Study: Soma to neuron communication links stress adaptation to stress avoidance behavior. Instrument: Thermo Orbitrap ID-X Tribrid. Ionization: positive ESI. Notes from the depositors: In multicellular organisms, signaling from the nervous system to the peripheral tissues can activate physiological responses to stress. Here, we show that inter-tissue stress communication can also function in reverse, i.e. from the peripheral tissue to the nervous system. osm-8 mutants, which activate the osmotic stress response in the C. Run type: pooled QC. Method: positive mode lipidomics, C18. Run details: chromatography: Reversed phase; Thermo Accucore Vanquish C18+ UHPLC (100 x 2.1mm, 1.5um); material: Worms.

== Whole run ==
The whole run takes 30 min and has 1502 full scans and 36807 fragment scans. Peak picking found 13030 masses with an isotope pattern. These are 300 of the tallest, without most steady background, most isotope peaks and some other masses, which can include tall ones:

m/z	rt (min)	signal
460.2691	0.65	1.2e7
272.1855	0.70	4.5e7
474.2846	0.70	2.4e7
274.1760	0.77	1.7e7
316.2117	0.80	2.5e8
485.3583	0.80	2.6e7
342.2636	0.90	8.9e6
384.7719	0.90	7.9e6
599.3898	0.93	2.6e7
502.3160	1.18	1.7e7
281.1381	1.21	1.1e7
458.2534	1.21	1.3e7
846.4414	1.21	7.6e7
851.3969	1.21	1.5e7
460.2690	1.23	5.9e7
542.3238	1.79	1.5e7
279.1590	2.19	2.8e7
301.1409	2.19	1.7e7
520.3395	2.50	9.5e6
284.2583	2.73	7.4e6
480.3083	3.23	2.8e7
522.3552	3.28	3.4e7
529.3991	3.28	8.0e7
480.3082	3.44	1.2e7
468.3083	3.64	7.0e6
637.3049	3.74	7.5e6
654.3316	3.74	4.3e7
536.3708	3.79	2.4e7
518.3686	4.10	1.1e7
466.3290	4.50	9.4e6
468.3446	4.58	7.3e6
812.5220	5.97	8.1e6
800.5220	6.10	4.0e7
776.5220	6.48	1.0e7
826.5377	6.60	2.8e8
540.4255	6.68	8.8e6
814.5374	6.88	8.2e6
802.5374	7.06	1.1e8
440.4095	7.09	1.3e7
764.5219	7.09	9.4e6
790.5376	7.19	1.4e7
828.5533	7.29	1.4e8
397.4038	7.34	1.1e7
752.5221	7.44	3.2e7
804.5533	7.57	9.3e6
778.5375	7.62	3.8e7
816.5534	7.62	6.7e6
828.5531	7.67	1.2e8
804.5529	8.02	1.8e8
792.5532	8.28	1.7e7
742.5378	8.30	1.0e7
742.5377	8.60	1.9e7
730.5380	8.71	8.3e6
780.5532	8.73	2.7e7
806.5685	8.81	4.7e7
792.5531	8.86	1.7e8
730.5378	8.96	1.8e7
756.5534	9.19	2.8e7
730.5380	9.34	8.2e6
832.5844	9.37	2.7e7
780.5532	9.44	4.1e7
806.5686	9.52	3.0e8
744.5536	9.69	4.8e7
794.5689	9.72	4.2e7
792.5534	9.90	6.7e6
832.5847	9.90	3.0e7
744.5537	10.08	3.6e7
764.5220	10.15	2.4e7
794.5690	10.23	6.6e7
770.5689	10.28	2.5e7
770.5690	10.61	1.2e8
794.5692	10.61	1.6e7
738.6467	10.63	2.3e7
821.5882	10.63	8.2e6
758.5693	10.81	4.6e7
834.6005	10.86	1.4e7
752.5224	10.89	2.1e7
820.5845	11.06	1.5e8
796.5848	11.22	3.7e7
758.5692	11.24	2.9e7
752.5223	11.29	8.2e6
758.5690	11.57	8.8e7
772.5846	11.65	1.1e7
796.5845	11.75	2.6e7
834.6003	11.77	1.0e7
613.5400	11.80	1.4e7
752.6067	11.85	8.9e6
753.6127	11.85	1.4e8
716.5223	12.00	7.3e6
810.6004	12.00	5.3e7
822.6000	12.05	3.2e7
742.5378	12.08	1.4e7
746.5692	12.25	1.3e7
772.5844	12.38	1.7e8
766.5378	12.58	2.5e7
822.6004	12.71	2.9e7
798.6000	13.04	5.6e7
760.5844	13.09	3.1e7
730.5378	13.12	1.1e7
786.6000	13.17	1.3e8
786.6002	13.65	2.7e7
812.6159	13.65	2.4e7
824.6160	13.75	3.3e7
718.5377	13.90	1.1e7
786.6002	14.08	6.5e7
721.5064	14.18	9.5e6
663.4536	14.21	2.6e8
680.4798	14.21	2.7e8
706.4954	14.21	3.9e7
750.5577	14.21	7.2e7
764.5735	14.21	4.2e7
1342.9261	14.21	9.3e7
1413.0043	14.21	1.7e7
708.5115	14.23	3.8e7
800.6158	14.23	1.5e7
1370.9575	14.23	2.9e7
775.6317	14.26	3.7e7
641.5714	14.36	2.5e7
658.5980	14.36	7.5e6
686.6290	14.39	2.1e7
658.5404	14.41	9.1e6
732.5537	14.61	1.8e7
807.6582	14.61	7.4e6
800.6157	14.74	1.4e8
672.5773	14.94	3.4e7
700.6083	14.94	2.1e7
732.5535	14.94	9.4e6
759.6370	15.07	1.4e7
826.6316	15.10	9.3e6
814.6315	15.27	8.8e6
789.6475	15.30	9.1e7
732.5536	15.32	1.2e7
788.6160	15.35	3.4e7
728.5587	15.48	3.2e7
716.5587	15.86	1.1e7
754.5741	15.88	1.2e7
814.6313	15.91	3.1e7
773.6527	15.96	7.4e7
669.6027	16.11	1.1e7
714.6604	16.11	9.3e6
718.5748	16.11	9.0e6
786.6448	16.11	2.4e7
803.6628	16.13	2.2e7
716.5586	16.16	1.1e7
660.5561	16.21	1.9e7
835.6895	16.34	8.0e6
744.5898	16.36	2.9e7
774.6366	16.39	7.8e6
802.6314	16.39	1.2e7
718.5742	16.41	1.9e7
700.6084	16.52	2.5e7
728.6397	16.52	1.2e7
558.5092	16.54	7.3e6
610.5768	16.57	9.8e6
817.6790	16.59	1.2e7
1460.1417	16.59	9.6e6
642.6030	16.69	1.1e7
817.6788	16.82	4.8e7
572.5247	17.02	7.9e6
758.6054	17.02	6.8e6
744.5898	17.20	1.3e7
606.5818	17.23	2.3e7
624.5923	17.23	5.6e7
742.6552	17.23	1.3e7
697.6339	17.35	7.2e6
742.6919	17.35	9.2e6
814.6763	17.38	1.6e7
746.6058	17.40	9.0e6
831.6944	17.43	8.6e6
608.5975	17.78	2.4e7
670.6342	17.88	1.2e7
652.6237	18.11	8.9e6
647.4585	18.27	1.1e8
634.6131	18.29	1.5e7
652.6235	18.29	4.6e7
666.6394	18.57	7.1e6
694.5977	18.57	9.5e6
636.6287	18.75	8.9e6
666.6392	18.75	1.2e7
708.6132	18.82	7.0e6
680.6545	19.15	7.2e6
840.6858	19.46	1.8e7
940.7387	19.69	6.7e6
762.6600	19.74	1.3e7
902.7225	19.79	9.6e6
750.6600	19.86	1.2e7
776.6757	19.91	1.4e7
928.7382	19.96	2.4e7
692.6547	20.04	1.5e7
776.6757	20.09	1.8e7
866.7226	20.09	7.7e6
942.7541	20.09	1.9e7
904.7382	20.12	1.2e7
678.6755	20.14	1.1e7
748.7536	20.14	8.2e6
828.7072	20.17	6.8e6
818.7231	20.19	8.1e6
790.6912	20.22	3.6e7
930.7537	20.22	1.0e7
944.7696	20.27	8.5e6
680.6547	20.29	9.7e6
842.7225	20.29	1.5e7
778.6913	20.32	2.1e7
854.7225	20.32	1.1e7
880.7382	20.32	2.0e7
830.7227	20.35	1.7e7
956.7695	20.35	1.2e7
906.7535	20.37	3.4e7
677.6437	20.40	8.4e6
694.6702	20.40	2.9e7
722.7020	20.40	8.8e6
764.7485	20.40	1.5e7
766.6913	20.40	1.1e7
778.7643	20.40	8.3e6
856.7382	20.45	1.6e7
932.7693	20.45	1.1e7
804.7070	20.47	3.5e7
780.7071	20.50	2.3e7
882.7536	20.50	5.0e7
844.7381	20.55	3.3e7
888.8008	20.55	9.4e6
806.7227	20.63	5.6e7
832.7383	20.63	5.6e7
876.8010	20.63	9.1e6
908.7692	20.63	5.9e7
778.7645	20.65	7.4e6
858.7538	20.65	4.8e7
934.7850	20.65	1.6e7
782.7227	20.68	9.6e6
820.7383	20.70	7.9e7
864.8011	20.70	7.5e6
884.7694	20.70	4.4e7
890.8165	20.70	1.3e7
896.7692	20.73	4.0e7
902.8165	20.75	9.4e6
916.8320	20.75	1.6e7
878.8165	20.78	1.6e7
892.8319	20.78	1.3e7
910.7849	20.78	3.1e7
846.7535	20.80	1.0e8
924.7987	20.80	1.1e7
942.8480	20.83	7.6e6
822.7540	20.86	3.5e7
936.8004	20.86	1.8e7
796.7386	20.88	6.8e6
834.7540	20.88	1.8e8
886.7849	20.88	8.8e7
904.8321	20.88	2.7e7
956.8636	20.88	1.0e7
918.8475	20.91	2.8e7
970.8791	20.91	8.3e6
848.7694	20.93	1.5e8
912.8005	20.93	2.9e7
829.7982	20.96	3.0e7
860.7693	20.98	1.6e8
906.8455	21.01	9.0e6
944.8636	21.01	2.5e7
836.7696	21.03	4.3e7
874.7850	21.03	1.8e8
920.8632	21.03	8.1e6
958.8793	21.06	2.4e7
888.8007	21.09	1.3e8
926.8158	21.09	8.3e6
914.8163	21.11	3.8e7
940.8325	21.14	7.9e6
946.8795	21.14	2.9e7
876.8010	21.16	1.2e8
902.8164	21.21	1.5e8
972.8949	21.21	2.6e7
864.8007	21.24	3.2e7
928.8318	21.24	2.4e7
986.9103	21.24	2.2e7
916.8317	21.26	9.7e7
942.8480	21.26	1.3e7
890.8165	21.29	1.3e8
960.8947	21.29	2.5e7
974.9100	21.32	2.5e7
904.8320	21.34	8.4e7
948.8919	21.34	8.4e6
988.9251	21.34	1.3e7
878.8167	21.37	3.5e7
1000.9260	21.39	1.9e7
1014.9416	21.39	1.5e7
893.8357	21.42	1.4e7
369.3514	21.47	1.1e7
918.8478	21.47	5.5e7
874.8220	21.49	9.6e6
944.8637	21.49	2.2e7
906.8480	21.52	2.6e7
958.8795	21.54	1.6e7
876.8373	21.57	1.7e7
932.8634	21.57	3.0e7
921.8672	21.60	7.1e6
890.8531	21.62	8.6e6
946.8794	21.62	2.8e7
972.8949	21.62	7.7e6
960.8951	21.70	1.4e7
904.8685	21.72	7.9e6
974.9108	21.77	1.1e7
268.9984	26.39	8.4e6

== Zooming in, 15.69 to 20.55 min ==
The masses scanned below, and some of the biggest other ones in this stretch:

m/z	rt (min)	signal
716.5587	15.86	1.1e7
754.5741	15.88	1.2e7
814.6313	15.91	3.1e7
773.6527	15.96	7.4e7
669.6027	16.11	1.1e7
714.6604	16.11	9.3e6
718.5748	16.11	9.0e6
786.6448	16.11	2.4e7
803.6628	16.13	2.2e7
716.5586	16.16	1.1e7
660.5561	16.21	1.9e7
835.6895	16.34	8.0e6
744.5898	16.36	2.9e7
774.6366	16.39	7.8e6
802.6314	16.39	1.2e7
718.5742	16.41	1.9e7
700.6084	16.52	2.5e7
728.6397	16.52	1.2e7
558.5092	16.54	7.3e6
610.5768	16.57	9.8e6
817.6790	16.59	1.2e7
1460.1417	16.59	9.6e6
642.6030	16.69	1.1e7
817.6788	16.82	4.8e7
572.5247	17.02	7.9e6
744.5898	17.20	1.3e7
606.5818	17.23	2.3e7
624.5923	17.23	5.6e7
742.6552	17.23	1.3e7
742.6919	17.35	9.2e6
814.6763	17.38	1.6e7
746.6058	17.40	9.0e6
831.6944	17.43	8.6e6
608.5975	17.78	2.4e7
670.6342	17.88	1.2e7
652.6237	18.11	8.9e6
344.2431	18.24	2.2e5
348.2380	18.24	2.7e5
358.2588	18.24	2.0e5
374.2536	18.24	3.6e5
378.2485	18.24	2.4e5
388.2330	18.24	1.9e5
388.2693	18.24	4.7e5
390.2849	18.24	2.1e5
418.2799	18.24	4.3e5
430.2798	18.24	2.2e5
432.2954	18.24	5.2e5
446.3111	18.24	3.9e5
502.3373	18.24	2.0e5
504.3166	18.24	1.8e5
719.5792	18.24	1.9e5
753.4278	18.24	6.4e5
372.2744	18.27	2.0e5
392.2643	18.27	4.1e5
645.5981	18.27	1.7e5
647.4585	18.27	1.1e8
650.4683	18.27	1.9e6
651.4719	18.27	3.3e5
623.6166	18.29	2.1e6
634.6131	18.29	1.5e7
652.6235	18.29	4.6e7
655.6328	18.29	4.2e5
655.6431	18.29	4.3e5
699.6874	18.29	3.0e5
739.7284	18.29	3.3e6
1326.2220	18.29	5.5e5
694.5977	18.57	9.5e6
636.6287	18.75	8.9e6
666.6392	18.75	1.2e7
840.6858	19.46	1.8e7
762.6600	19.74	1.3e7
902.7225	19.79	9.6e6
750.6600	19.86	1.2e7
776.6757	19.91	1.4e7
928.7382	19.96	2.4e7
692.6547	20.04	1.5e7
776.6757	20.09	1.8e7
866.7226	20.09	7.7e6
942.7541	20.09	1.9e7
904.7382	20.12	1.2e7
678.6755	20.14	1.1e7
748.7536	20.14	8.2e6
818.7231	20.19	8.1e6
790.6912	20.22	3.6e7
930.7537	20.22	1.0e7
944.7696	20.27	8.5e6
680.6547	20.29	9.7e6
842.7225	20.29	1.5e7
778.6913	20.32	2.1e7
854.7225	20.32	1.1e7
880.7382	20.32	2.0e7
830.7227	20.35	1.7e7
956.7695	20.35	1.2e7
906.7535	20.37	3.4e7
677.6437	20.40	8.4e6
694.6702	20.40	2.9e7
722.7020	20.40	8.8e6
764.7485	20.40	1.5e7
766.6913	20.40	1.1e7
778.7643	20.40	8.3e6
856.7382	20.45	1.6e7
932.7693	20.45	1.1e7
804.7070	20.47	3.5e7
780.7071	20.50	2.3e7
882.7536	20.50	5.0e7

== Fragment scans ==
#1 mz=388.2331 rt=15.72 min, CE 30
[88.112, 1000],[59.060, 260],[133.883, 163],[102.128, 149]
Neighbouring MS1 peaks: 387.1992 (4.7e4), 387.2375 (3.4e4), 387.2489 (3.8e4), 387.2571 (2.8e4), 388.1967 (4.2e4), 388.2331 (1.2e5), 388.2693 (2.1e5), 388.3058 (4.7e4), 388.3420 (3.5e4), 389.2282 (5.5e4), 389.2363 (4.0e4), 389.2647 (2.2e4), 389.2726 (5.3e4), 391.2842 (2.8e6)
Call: Best ion formula, uncertain: C19H34NO7+. Another ion of the same compound would help confirm this. The spectrum may be mixed.

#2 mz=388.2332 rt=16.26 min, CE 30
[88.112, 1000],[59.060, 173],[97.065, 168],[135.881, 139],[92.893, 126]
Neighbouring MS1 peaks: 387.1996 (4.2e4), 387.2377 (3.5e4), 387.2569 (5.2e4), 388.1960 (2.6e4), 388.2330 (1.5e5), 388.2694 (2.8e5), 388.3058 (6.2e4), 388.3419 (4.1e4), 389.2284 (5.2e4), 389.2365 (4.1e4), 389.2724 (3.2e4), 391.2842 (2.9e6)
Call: Best ion formula, uncertain: C19H34NO7+. Another ion of the same compound would help confirm this. The spectrum may be mixed.

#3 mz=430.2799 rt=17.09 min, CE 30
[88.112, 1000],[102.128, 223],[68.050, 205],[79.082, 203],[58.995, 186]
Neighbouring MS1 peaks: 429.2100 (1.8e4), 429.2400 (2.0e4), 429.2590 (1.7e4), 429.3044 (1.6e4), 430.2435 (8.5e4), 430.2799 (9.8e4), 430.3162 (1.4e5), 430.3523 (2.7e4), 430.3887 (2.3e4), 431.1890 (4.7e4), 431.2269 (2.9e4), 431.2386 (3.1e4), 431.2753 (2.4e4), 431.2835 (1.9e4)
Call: Low-mass fragments fit 102.128 C6H16N+, 88.112 C5H14N+, 68.050 C4H6N+. No formula scored well. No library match. The spectrum may be mixed.

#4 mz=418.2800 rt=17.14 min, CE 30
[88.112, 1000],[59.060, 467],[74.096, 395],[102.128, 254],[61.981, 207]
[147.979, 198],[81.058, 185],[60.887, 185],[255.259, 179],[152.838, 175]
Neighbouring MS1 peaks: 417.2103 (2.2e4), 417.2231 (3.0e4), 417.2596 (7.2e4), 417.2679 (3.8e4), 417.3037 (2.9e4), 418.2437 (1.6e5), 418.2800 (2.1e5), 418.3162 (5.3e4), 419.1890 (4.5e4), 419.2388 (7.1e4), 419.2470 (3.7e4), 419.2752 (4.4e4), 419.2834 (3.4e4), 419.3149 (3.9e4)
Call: Low-mass fragments fit 102.128 C6H16N+, 88.112 C5H14N+, 74.096 C4H12N+, 59.060 C2H7N2+. No formula scored well. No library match. The spectrum may be mixed.

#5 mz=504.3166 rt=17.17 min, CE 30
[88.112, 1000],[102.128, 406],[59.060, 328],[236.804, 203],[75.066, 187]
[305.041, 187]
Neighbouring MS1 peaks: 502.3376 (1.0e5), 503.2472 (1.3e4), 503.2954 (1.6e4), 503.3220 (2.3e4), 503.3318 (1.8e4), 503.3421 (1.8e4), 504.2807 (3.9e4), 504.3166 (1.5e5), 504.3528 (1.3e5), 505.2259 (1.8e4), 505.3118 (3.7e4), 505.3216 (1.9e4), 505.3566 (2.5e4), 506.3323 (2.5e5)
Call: Low-mass fragments fit 102.128 C6H16N+, 88.112 C5H14N+, 59.060 C2H7N2+. No formula scored well. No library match. The spectrum may be mixed.

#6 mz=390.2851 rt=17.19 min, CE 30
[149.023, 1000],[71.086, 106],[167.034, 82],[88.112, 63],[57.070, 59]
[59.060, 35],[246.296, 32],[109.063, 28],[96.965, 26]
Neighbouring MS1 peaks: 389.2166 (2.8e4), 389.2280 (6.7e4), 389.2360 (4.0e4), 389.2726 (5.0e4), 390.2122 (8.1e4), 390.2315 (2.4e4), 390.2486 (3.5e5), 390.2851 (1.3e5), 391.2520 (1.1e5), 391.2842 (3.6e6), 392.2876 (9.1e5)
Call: Best ion formula, uncertain: C20H40NO6+. Another ion of the same compound would help confirm this. The spectrum may be mixed.

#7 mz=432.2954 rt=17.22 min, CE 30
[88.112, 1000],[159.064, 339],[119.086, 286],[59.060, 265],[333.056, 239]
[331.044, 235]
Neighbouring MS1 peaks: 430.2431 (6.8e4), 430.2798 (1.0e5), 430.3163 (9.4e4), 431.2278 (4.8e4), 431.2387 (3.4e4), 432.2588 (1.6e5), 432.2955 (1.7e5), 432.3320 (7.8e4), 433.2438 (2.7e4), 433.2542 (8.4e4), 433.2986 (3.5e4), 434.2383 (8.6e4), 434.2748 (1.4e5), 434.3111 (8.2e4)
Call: Best ion formula, uncertain: C22H42NO7+. This scan alone may not settle the call. The spectrum may be mixed.

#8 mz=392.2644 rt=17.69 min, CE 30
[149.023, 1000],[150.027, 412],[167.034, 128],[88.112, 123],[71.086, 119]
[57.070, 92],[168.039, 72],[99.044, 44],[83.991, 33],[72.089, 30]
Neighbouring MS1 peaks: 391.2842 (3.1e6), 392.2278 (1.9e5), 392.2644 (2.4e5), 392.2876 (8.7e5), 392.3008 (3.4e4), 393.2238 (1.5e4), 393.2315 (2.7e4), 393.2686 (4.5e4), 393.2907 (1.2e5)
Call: Best ion formula, uncertain: C19H38NO7+. Another ion of the same compound would help confirm this. The spectrum may be mixed.

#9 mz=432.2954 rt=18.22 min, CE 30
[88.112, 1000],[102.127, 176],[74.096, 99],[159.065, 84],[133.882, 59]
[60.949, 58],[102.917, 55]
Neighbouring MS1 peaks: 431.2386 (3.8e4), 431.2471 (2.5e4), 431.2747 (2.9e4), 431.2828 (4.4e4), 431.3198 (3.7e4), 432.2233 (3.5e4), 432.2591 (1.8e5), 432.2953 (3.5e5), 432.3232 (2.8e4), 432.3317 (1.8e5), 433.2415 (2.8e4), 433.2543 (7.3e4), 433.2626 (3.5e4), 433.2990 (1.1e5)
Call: Fragment formulas: 159.065 C7H11O4+, 102.127 C6H16N+, 88.112 C5H14N+, 74.096 C4H12N+. Best ion formula, uncertain: C22H42NO7+. The spectrum may be mixed.
Candidates for C22H38O7 [M+NH4]+, with the chance of each: Ascorbyl palmitate, CCCCCCCCCCCCCCCC(=O)OCC(O)C1OC(=O)C(O)=C1O (0.14); something else (0.86)

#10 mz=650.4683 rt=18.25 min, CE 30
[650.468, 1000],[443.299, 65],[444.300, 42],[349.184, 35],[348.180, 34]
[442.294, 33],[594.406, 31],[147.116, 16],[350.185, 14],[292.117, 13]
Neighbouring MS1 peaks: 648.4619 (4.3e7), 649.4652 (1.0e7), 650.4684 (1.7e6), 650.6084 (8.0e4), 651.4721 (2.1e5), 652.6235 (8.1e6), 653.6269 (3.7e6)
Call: Mass differences fit C4H8 to 594.406. Low-mass fragments fit 147.116 C11H15+. No formula scored well. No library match.

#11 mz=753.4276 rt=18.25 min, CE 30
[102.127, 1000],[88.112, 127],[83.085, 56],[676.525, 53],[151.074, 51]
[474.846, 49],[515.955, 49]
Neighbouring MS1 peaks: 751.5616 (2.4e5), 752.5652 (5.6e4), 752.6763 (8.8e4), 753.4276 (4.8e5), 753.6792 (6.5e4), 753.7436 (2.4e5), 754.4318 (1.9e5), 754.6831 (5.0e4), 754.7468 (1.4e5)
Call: Low-mass fragments fit 102.127 C6H16N+, 88.112 C5H14N+, 83.085 C6H11+. No formula scored well. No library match.

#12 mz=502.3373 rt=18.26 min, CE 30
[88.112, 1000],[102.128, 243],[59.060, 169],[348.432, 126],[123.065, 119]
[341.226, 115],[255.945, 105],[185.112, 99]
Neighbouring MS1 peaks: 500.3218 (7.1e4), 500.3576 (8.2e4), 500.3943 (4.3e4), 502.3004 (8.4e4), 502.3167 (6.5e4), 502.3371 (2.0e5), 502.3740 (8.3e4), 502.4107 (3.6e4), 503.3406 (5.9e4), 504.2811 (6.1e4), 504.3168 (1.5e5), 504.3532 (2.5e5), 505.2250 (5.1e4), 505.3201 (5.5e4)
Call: Low-mass fragments fit 102.128 C6H16N+, 88.112 C5H14N+, 59.060 C2H7N2+. No formula scored well. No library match. The spectrum may be mixed.

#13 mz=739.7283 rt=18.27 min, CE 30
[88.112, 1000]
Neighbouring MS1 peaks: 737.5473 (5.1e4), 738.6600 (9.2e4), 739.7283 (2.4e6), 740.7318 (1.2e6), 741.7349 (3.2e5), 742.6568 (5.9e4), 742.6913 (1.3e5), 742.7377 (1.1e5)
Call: Low-mass fragments fit 88.112 C5H14N+. Ranked ion formulas (unconfirmed): C46H95N2O4+, score 0.50. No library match.

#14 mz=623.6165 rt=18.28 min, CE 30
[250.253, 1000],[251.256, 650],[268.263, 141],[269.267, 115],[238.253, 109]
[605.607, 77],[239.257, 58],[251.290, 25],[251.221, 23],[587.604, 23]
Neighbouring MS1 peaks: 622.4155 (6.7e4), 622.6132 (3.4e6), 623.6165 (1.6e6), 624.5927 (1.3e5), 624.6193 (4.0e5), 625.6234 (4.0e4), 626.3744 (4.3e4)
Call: Probably Cer 40:1;O2, C40H79NO3, as [M+H]+. The selected precursor is its M+1 isotope peak.

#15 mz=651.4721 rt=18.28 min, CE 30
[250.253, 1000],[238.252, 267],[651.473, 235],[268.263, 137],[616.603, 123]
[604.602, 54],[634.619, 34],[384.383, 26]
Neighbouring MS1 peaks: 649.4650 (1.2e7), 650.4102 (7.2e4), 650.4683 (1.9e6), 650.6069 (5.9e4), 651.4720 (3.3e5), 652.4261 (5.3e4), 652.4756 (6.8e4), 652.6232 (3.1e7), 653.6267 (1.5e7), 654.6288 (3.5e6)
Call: Ranked ion formulas (unconfirmed): C40H63N2O5+, score 0.10. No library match.

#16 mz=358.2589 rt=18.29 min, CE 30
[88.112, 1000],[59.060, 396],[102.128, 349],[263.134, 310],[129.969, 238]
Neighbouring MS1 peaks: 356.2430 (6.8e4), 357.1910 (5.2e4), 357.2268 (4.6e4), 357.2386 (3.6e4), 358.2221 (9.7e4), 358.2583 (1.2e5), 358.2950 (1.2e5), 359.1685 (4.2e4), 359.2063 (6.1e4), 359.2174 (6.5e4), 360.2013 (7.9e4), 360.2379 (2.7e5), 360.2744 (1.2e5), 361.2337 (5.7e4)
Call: Low-mass fragments fit 102.128 C6H16N+, 88.112 C5H14N+, 59.060 C2H7N2+. No formula scored well. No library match. The spectrum may be mixed.

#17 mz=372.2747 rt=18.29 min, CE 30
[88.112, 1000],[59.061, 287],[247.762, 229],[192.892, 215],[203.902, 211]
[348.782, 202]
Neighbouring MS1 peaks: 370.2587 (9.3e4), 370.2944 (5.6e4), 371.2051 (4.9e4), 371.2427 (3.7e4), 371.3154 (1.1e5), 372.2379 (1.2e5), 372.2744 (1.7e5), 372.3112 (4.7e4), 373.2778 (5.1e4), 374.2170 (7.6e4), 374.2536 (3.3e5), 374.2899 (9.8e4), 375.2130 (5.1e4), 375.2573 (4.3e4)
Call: Best ion formula, uncertain: C20H38NO5+. This scan alone may not settle the call. Some main peaks are unassigned, so the spectrum may be mixed. The spectrum may be mixed.

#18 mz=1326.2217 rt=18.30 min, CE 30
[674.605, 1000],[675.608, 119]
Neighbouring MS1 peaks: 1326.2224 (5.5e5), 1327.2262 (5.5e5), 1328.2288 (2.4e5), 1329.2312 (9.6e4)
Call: Composition C82H162N2NaO8+; not identified further. Another ion of the same compound would help confirm this. Some main peaks are unassigned, so the spectrum may be mixed.

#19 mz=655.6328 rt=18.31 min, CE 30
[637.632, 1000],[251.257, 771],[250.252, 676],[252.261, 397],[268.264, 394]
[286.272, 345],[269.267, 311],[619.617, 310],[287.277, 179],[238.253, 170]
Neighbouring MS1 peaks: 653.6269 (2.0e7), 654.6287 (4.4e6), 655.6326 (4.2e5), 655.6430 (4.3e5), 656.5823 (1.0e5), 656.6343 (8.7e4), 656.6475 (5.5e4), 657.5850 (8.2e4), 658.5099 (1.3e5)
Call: No formula scored well. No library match. The spectrum may be mixed.

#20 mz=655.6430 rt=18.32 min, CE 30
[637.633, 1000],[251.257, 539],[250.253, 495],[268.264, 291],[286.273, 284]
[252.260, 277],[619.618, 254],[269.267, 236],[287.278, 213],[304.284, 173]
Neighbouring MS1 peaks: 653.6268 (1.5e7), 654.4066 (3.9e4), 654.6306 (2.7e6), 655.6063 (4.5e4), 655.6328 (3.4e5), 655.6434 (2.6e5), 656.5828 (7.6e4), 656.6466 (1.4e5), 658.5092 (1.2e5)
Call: Mass differences fit H2O to 637.633. No formula scored well. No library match. The spectrum may be mixed.

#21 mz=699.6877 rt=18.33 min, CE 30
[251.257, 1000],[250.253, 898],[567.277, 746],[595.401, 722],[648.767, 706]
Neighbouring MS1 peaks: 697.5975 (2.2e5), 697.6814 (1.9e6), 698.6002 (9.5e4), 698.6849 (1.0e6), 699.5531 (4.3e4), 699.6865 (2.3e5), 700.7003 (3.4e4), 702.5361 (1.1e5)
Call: Best ion formula, uncertain: C43H89N2O4+. The selected precursor is its M+2 isotope peak.

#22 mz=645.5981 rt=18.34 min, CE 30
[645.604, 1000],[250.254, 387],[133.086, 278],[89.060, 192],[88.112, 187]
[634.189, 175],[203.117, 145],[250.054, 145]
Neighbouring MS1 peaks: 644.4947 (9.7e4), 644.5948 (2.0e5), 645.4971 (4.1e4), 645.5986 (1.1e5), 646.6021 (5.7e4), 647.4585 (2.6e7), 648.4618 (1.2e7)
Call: Best ion formula, uncertain: C40H79NNaO3+. The selected precursor is its M+1 isotope peak.

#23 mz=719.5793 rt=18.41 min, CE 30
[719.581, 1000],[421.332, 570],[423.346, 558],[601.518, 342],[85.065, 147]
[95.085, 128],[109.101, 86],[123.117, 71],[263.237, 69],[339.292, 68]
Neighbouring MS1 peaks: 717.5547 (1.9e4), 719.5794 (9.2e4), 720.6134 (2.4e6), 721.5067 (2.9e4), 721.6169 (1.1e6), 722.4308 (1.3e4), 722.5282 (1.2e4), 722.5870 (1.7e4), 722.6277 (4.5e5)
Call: Likely formula C42H80O7 ([M+Na]+, ion C42H80NaO7+). Another ion of the same compound would help confirm this.

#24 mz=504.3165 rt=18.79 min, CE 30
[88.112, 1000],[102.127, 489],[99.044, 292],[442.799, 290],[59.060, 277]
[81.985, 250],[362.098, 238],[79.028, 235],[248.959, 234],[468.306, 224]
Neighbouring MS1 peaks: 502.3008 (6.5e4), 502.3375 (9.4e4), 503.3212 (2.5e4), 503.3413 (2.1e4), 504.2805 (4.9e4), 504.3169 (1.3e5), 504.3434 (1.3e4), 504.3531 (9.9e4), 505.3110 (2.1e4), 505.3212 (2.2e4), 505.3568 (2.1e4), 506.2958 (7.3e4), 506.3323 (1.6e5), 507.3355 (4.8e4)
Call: Low-mass fragments fit 102.127 C6H16N+, 99.044 C5H7O2+, 88.112 C5H14N+, 59.060 C2H7N2+. No formula scored well. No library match. The spectrum may be mixed.

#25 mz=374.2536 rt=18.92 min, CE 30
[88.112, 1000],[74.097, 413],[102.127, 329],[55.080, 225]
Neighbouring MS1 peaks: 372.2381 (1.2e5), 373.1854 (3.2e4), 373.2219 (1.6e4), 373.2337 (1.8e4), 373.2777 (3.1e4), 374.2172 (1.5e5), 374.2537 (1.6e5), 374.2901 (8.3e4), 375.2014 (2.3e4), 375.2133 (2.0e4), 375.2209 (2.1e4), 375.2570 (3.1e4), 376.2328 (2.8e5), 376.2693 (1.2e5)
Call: Peaks explained: 102.127 C6H16N+, 88.112 C5H14N+, 74.097 C4H12N+. Best ion formula, uncertain: C19H36NO6+. The spectrum may be mixed.

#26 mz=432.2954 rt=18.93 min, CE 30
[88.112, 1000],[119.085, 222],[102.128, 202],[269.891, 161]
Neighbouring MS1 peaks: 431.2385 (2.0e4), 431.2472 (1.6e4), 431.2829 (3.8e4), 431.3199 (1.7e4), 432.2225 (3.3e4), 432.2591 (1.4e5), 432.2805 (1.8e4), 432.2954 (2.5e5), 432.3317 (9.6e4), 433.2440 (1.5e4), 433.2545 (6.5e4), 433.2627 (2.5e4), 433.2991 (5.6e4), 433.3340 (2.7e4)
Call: Best ion formula, uncertain: C22H42NO7+. The spectrum may be mixed.
Candidates for C22H38O7 [M+NH4]+, with the chance of each: Ascorbyl palmitate, CCCCCCCCCCCCCCCC(=O)OCC(O)C1OC(=O)C(O)=C1O (0.14); something else (0.86)

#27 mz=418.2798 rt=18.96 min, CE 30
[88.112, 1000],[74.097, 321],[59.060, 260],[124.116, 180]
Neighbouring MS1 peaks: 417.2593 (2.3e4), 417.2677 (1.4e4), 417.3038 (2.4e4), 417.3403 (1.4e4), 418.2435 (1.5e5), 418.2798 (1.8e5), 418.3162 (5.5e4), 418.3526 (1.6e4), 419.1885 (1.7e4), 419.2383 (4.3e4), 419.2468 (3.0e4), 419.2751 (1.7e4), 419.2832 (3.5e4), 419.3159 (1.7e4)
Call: Best ion formula, uncertain: C21H40NO7+. This scan alone may not settle the call. The spectrum may be mixed.

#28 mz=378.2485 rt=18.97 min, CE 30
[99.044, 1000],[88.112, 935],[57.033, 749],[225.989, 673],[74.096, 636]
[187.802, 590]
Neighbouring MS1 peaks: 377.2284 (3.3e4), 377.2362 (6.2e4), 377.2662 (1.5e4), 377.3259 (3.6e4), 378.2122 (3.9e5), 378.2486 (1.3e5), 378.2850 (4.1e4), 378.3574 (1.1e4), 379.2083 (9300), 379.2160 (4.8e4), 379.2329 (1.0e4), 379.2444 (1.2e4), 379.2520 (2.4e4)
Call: Best ion formula, uncertain: C18H36NO7+. The spectrum may be mixed.

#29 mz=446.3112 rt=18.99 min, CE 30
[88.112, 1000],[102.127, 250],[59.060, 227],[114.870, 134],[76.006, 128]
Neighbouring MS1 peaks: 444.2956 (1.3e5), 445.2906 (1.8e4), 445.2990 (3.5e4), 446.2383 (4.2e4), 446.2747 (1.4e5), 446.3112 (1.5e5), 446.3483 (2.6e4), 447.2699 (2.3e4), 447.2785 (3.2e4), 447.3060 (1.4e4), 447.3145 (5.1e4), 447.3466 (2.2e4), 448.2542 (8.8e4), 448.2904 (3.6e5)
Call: Low-mass fragments fit 102.127 C6H16N+, 88.112 C5H14N+, 59.060 C2H7N2+. No formula scored well. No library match. The spectrum may be mixed.

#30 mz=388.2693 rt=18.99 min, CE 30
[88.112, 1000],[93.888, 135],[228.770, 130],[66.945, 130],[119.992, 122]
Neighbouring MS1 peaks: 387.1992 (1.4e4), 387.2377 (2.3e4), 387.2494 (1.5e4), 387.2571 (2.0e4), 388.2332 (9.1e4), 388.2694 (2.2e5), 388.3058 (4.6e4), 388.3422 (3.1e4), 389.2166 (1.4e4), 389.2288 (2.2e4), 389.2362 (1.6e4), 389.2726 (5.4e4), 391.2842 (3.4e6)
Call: Best ion formula, uncertain: C20H38NO6+. This scan alone may not settle the call.

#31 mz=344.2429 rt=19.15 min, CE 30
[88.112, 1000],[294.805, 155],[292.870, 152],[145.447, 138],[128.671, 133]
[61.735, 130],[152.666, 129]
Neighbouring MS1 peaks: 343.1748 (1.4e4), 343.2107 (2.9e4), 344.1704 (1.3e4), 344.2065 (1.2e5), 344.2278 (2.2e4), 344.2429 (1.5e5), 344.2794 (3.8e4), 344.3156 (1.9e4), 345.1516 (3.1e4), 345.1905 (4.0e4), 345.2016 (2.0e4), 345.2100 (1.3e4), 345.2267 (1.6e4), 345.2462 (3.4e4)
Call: Best ion formula, uncertain: C18H34NO5+. The spectrum may be mixed.

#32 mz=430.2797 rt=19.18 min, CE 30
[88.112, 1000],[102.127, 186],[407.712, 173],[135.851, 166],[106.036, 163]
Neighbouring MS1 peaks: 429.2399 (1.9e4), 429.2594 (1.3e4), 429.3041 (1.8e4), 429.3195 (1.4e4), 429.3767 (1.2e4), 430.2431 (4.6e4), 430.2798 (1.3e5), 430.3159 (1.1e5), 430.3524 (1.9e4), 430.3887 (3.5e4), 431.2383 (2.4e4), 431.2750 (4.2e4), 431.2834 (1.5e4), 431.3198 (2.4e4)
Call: Low-mass fragments fit 102.127 C6H16N+, 88.112 C5H14N+. No formula scored well. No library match. The spectrum may be mixed.

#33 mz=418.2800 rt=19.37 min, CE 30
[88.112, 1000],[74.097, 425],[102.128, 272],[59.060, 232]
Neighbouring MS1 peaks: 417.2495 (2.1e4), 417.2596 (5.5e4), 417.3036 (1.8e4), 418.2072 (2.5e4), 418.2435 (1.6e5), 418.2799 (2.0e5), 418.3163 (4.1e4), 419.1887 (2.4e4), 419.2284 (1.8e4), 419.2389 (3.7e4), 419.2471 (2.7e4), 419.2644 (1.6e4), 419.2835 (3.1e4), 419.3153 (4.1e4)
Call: Best ion formula, uncertain: C21H40NO7+. This scan alone may not settle the call. The spectrum may be mixed.

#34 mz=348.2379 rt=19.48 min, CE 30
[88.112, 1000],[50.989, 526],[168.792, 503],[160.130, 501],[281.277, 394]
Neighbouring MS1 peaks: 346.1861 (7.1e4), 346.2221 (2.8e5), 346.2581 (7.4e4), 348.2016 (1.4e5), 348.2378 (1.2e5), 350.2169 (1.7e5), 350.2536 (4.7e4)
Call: Best ion formula, uncertain: C17H34NO6+. This scan alone may not settle the call. Some main peaks are unassigned, so the spectrum may be mixed. The spectrum may be mixed.

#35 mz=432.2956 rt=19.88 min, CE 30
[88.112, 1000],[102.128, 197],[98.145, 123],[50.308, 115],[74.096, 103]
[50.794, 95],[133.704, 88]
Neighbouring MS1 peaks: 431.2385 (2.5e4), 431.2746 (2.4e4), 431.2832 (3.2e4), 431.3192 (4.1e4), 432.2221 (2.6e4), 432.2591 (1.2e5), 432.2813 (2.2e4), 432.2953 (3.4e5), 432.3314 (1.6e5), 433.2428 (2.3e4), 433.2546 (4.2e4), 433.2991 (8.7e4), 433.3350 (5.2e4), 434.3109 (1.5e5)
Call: Peaks explained: 102.128 C6H16N+, 88.112 C5H14N+, 74.096 C4H12N+. Best ion formula, uncertain: C22H42NO7+.
Candidates for C22H38O7 [M+NH4]+, with the chance of each: Ascorbyl palmitate, CCCCCCCCCCCCCCCC(=O)OCC(O)C1OC(=O)C(O)=C1O (0.14); something else (0.86)

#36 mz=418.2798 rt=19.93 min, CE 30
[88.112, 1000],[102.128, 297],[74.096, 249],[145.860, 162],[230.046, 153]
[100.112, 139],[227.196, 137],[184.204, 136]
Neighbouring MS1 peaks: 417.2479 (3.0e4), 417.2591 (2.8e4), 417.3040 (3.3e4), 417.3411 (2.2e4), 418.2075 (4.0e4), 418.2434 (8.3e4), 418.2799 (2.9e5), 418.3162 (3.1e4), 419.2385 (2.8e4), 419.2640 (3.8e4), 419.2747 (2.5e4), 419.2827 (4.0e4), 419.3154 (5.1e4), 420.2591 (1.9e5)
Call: Best ion formula, uncertain: C21H40NO7+. This scan alone may not settle the call.

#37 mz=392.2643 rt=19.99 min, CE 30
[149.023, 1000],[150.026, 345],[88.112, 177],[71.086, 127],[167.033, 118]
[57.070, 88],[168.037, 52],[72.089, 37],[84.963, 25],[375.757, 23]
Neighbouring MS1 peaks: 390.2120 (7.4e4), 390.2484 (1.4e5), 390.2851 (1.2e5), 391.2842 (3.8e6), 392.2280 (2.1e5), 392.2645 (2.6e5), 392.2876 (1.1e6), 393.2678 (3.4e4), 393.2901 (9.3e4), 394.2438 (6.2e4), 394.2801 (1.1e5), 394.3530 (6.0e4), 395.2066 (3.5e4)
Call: Low-mass fragments fit 88.112 C5H14N+, 71.086 C5H11+, 57.070 C4H9+. No formula scored well. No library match. The spectrum may be mixed.

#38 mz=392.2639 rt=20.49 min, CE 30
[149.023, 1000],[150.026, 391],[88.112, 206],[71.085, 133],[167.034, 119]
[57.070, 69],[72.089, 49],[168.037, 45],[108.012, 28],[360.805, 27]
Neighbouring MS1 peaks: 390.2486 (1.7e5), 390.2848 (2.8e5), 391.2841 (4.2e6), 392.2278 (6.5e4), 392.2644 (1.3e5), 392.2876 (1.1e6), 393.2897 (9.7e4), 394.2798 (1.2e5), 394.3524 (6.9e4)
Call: Best ion formula, uncertain: C19H38NO7+. Another ion of the same compound would help confirm this. The spectrum may be mixed.

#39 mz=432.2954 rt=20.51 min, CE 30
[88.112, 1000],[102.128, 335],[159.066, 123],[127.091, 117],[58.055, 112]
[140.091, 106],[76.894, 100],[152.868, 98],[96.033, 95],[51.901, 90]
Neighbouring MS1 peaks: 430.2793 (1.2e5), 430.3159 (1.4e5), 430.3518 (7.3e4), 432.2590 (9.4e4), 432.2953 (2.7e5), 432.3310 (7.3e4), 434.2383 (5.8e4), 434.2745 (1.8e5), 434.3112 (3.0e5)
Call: Low-mass fragments fit 159.066 C8H7N4+, 102.128 C6H16N+, 88.112 C5H14N+. Ranked ion formulas (unconfirmed): C22H42NO7+, score 0.13. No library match.

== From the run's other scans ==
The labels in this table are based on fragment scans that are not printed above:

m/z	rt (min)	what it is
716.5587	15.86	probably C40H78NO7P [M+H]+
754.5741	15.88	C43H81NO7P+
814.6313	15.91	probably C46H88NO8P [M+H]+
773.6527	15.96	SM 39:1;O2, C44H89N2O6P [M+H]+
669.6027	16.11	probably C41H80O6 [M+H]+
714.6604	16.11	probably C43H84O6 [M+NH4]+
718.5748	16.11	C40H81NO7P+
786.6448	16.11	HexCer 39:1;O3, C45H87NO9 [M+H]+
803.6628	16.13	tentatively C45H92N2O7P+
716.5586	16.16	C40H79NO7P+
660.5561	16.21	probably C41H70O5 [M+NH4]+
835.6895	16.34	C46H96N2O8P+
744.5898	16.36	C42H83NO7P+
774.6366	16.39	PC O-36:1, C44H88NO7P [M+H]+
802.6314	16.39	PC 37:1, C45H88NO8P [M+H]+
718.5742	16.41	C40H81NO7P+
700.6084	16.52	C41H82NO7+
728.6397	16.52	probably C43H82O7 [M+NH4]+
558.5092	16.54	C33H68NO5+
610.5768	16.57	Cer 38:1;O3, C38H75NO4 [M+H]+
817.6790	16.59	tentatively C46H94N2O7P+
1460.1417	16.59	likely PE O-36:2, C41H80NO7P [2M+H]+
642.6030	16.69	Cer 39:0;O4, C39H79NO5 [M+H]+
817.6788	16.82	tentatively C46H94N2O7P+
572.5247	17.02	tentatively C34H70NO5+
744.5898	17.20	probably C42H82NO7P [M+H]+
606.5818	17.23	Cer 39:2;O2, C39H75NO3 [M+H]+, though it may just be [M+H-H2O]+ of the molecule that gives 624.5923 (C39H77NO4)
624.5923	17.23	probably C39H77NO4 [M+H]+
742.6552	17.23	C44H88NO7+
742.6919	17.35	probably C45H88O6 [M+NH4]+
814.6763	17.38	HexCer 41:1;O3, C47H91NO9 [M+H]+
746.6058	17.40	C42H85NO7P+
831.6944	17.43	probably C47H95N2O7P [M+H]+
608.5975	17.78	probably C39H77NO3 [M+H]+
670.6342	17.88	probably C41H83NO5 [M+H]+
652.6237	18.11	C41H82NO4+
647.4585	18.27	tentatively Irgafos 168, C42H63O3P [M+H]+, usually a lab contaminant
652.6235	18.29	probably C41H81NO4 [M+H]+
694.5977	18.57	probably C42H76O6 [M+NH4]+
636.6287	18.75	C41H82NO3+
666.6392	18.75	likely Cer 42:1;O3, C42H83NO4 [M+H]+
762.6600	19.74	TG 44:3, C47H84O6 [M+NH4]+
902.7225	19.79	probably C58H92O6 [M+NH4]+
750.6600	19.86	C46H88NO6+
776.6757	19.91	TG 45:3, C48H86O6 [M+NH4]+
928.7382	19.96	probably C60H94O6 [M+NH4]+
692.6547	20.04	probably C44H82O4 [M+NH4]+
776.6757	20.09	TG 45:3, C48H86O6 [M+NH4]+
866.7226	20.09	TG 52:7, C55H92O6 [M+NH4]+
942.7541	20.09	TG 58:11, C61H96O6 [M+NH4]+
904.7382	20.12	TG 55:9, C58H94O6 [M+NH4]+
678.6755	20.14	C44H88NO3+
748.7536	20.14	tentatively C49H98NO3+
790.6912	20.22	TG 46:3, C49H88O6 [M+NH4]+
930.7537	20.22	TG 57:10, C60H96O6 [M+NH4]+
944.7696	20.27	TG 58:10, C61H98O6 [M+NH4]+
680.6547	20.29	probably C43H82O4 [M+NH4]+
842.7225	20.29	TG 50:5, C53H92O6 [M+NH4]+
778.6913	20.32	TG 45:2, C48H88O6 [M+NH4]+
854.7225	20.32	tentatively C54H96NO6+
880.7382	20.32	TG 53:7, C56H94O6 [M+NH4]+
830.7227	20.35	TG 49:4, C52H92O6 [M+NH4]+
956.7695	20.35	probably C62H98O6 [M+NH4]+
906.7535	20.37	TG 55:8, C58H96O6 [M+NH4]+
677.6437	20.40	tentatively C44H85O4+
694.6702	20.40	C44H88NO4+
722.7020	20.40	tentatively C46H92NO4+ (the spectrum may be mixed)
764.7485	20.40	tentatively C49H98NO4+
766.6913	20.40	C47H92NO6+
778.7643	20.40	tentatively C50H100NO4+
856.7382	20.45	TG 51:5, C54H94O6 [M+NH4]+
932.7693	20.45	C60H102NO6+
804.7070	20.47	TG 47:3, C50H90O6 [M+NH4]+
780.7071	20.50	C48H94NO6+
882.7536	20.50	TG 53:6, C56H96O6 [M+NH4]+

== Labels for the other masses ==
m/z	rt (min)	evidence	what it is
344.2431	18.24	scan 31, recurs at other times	tentatively C18H34NO5+ (the spectrum may be mixed) (perhaps background, or a peak's tail)
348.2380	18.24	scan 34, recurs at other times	tentatively C17H34NO6+ (the spectrum may be mixed) (perhaps background, or a peak's tail)
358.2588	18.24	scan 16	unassigned
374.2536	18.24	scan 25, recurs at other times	tentatively C19H36NO6+ (the spectrum may be mixed) (perhaps background, or a peak's tail)
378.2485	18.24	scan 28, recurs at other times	tentatively C18H36NO7+ (the spectrum may be mixed) (perhaps background, or a peak's tail)
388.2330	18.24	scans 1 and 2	tentatively C19H34NO7+ (the spectrum may be mixed)
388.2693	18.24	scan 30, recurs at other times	tentatively C20H38NO6+ (perhaps background, or a peak's tail)
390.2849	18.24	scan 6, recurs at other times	tentatively C20H40NO6+ (the spectrum may be mixed) (perhaps background, or a peak's tail)
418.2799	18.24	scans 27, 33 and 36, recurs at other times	tentatively C21H40NO7+ (the spectrum may be mixed) (perhaps background, or a peak's tail)
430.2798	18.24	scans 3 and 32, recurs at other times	unassigned (perhaps background, or a peak's tail)
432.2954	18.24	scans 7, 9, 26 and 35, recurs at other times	tentatively C22H42NO7+ (the spectrum may be mixed) (perhaps background, or a peak's tail)
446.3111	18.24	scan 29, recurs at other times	unassigned (perhaps background, or a peak's tail)
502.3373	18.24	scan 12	unassigned
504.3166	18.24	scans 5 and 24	unassigned
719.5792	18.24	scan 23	probably C42H80O7 [M+Na]+
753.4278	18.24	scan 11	unassigned
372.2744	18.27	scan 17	tentatively C20H38NO5+ (the spectrum may be mixed)
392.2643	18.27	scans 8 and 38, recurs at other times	tentatively C19H38NO7+ (the spectrum may be mixed) (perhaps background, or a peak's tail)
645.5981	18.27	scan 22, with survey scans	probably an isotope peak of 644.5945
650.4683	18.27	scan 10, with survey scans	probably an isotope peak of 647.4585
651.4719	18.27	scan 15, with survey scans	probably an isotope peak of 647.4585
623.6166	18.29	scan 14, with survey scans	probably an isotope peak of 622.6133
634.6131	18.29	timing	probably [M+H-H2O]+ of the molecule that gives 652.6235 (C41H81NO4)
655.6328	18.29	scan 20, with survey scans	probably an isotope peak of 652.6235
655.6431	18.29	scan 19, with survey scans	probably an isotope peak of 652.6235
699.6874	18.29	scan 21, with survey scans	probably an isotope peak of 697.6813
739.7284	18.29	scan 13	unassigned
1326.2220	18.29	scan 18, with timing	probably [2M+Na]+ of the molecule that gives 652.6235 (C41H81NO4)
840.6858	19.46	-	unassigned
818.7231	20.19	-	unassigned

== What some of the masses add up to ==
- At 18.29 min, 3 masses probably come from one molecule, C41H81NO4: 652.6235 [M+H]+, 634.6131 [M+H-H2O]+ and 1326.2220 [2M+Na]+.